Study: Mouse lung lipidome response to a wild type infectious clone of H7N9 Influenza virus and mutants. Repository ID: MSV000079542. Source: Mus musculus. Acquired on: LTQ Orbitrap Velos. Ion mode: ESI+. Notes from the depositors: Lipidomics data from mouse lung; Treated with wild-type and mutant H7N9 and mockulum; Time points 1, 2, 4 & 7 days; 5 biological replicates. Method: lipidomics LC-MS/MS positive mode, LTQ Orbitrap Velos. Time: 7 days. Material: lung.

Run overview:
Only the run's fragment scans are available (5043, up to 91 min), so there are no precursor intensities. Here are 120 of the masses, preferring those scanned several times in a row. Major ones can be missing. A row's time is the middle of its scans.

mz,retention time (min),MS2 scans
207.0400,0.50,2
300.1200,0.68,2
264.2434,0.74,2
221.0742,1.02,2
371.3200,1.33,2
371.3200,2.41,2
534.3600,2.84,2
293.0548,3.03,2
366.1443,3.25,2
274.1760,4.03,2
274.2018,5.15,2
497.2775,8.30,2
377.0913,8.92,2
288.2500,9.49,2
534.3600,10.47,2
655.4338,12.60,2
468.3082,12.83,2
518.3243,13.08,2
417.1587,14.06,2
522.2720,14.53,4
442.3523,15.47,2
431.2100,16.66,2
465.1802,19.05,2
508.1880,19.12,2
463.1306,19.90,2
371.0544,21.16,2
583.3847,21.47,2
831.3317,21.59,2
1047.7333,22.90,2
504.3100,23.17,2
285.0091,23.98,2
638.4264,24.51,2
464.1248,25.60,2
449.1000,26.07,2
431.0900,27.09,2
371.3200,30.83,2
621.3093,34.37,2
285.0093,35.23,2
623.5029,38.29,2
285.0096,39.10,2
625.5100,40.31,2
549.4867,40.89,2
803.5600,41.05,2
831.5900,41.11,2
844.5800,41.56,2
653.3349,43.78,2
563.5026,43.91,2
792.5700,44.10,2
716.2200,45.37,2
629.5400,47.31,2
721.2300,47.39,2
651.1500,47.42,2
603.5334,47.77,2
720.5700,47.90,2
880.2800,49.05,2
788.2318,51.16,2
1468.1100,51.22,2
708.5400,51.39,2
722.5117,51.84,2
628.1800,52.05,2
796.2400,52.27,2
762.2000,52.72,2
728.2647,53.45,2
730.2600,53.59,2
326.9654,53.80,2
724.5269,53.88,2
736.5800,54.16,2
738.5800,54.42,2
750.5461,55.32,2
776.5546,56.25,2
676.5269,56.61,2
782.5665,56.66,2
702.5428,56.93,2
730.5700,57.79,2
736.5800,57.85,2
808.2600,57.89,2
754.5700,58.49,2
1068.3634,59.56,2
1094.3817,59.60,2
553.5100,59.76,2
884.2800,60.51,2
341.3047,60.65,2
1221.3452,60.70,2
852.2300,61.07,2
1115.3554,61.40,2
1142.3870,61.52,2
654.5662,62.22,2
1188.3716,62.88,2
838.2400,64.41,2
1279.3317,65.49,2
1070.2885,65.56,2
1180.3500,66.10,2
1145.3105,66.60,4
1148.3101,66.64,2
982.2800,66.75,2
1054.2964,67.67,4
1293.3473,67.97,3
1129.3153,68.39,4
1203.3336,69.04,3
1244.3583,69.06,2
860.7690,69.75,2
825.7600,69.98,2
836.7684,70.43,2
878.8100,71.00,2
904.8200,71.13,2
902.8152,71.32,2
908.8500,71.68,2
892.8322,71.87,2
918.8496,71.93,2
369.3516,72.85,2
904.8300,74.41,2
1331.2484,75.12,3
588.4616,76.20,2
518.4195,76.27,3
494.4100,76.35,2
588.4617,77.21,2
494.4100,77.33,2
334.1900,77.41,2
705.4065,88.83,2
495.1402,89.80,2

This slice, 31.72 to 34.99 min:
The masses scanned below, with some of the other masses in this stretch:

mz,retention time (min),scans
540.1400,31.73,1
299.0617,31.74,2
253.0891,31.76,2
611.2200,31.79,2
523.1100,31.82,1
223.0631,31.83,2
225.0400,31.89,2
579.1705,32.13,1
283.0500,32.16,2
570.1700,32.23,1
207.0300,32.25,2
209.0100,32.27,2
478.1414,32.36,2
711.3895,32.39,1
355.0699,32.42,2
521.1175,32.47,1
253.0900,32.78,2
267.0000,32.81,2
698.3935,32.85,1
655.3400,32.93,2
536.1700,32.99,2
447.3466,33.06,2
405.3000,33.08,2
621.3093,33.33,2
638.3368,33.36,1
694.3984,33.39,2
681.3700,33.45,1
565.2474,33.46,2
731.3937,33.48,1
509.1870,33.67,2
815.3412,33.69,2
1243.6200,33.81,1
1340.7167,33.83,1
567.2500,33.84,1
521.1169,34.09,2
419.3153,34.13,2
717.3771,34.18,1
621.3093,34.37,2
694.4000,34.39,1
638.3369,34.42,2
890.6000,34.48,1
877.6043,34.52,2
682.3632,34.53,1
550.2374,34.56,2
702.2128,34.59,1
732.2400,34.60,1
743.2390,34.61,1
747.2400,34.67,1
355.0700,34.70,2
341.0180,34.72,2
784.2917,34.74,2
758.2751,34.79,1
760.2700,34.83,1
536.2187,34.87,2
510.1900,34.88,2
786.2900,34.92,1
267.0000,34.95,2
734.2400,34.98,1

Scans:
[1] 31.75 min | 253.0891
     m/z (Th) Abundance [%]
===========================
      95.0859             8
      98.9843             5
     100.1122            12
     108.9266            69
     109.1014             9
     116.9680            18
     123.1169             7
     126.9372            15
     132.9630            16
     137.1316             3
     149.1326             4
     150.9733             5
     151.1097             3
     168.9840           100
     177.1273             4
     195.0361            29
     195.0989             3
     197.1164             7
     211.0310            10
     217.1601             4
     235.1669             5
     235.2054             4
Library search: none. Formula: undetermined. Small ions: 123.1169 C9H15+, 109.1014 C8H13+, 95.0859 C7H11+.

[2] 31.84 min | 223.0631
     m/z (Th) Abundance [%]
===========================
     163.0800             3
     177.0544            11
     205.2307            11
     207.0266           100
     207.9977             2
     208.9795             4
Likely siloxane background ion. A better scan would help confirm this. Estimated probability 0.93.

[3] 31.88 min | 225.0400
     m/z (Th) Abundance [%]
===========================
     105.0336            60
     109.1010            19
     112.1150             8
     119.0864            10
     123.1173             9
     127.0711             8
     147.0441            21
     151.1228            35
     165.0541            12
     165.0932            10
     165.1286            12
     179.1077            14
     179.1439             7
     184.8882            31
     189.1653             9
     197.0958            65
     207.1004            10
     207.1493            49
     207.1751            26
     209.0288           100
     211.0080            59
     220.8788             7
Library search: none. Formula: undetermined.

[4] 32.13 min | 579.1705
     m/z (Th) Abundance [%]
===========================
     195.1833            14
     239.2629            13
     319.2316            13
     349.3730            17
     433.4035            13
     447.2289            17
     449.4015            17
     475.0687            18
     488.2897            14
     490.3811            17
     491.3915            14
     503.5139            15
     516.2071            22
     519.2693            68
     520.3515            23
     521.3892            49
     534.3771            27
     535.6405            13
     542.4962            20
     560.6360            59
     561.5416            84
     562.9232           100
Tentative composition C27H31O14+.

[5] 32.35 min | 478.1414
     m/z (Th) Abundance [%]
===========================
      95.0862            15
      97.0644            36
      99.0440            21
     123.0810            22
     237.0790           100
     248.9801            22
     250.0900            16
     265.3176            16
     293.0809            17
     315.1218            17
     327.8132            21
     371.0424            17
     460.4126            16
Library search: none. Formula: undetermined. Small ions: 123.0810 C8H11O+, 99.0440 C5H7O2+, 95.0862 C7H11+.

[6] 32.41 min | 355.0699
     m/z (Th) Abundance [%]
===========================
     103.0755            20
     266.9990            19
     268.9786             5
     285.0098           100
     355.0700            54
Likely siloxane background ion. Estimated probability 0.95.

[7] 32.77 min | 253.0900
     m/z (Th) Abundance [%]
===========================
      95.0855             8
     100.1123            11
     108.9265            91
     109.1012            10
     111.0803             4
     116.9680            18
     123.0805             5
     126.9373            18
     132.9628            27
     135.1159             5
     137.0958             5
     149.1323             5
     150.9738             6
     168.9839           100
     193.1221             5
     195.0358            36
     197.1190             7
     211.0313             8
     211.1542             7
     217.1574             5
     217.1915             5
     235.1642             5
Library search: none. Formula: undetermined. Small ions: 109.1012 C8H13+, 95.0855 C7H11+.

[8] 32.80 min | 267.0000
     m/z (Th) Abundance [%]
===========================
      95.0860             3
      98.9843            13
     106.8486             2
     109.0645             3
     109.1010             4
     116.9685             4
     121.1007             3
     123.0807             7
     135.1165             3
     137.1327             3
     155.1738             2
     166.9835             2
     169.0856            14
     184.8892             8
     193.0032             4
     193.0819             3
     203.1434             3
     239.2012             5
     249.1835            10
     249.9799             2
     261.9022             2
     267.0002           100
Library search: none. Formula: undetermined.

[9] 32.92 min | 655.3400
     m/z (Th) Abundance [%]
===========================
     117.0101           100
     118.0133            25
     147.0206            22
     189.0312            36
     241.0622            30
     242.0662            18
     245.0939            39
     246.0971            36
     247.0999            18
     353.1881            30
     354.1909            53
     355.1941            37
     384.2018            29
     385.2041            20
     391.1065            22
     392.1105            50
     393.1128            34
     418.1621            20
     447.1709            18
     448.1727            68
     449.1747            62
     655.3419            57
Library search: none. Formula: undetermined.

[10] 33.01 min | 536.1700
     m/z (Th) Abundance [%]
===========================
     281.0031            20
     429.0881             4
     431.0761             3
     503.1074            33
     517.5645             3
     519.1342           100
Likely siloxane background ion. A better scan would help confirm this. Estimated probability 0.93.

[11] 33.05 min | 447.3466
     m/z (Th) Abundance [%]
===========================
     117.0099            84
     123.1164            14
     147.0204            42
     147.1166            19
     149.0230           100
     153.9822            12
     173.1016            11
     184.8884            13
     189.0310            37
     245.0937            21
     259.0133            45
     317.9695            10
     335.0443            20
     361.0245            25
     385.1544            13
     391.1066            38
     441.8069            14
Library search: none. Formula: undetermined. Small ions: 147.1166 C11H15+, 123.1164 C9H15+.

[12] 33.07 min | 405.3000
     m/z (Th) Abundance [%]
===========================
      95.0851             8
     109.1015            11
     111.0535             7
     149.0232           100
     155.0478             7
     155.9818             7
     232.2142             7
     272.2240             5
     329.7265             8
Tentative composition C25H41O4+. Estimated probability 0.69.
Peaks: 149.0232 = C8H5O3+ | 109.1015 = C8H13+ | 95.0851 = C7H11+

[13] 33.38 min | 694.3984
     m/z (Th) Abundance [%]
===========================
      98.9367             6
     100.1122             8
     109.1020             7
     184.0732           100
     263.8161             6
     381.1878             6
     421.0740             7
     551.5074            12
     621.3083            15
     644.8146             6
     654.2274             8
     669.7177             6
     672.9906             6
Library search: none. Candidate ion formulas, none certain: C37H60NO9S+ 0.18. Small ions: 109.1020 C8H13+, 100.1122 C6H14N+.

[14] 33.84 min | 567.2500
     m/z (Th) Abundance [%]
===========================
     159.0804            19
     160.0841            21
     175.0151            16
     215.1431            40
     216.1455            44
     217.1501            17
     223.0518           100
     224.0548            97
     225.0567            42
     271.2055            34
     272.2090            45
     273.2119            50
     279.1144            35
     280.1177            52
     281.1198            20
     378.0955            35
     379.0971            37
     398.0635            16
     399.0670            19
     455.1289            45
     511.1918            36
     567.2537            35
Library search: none. Formula: undetermined.

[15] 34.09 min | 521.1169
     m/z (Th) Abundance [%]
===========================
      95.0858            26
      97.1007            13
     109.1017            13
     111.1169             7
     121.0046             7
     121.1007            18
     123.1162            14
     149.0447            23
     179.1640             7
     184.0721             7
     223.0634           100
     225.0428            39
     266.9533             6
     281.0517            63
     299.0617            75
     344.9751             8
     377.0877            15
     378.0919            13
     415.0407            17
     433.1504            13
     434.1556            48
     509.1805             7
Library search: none. Formula: undetermined. Small ions: 123.1162 C9H15+, 121.1007 C9H13+, 111.1169 C8H15+, 109.1017 C8H13+, 97.1007 C7H13+, 95.0858 C7H11+.

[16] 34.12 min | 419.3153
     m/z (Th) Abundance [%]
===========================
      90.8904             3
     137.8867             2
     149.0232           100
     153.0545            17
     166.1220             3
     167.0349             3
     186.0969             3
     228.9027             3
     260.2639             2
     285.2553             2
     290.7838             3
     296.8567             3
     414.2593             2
C26H43O4+; most likely C26H42O4 as [M+H]+. No structure assigned. Estimated probability 0.77.
Ranked candidates for C26H42O4 [M+H]+: Diisononyl phthalate, CC(C)CCCCCCOC(=O)c1ccccc1C(=O)OCCCCCCC(C)C 0.14 | Dinonyl phthalate, CCCCCCCCCOC(=O)c1ccccc1C(=O)OCCCCCCCCC 0.07 | Octyl decyl phthalate, CCCCCCCCCCOC(=O)c1ccccc1C(=O)OCCCCCCCC 0.07 | bis(2-ethylheptyl) benzene-1,2-dicarboxylate, CCCCCC(CC)COC(=O)c1ccccc1C(=O)OCC(CC)CCCCC 0.05 | other 0.67
Peaks: 153.0545 = C8H9O3+ | 149.0232 = C8H5O3+

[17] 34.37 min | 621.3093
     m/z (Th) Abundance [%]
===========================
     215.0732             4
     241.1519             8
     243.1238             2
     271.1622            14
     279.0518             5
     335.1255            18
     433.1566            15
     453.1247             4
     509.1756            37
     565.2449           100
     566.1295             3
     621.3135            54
The ion is C33H51O7P2+. A better scan would help confirm this.

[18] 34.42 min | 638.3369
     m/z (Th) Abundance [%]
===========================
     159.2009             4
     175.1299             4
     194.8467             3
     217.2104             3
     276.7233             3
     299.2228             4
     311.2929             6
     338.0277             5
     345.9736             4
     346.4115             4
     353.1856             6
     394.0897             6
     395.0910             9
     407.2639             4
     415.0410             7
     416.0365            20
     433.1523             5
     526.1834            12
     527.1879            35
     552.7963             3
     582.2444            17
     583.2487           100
Tentative composition C33H54NO7P2+. This ion alone may not settle the call. Some main peaks are unassigned, so the spectrum may be mixed.

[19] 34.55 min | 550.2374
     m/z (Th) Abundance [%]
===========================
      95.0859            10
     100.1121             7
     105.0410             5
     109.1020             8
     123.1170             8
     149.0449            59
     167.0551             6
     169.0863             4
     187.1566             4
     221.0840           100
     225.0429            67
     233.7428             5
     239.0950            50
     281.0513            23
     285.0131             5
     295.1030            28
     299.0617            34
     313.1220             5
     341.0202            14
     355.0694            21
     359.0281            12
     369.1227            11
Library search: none. Formula: undetermined. Small ions: 123.1170 C9H15+, 109.1020 C8H13+, 100.1121 C6H14N+, 95.0859 C7H11+.

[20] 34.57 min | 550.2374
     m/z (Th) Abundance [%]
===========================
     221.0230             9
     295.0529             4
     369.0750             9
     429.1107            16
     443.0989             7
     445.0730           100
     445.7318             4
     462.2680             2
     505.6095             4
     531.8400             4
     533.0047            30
Likely siloxane background ion. A better scan would help confirm this. Estimated probability 0.93.

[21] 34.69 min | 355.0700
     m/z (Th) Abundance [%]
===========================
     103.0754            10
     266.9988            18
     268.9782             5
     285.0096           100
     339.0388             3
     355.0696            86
Likely siloxane background ion. Estimated probability 0.95.

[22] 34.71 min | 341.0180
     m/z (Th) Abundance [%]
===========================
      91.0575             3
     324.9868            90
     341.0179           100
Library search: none. Candidate ion formulas, none certain: C10H15O9P2+ 0.53. The first would be C10H14O9P2 as [M+H]+.

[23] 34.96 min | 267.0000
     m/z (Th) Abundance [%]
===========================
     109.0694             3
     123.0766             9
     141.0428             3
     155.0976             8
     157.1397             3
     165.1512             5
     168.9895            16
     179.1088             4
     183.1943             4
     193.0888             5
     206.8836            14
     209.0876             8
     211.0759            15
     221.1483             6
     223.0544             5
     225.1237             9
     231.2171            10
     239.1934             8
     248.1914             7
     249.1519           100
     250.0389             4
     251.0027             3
Likely inorganic or metal-containing ion. A better scan would help confirm this. Estimated probability 0.78.

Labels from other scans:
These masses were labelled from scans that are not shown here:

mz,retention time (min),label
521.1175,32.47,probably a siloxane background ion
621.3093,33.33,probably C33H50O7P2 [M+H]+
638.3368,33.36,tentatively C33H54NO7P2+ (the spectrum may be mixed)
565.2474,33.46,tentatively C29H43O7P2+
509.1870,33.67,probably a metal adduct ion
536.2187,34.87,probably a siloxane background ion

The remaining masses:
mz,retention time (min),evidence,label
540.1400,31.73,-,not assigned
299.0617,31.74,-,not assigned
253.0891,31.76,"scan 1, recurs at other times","not assigned (perhaps background, or a peak's tail)"
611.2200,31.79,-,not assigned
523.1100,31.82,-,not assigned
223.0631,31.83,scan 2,probably a siloxane background ion
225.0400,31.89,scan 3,not assigned
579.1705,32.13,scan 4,tentatively C27H31O14+
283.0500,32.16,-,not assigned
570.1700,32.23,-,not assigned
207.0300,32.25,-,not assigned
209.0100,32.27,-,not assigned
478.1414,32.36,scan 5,not assigned
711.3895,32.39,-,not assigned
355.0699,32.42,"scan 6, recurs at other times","probably a siloxane background ion (perhaps background, or a peak's tail)"
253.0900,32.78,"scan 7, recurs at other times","not assigned (perhaps background, or a peak's tail)"
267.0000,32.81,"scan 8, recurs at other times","not assigned (perhaps background, or a peak's tail)"
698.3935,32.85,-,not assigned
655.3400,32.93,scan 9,not assigned
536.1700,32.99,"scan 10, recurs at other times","probably a siloxane background ion (perhaps background, or a peak's tail)"
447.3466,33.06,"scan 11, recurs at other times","not assigned (perhaps background, or a peak's tail)"
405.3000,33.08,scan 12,tentatively C25H41O4+
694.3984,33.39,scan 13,not assigned
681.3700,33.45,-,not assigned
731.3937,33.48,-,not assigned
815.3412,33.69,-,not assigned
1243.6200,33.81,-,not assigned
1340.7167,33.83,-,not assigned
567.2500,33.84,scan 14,not assigned
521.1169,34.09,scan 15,not assigned
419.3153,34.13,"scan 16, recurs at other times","probably C26H42O4 [M+H]+ (perhaps background, or a peak's tail)"
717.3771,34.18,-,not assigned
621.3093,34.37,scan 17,probably C33H51O7P2+
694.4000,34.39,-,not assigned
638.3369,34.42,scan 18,tentatively C33H54NO7P2+ (the spectrum may be mixed)
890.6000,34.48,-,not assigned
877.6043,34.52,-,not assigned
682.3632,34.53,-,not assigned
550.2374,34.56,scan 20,probably a siloxane background ion
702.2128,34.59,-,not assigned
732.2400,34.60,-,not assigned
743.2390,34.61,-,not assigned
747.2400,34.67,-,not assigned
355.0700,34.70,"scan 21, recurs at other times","probably a siloxane background ion (perhaps background, or a peak's tail)"
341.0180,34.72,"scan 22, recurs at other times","not assigned (perhaps background, or a peak's tail)"
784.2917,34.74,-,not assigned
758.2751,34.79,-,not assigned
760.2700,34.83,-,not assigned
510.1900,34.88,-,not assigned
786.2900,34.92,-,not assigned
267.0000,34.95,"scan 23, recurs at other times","probably an inorganic or metal-containing ion (perhaps background, or a peak's tail)"
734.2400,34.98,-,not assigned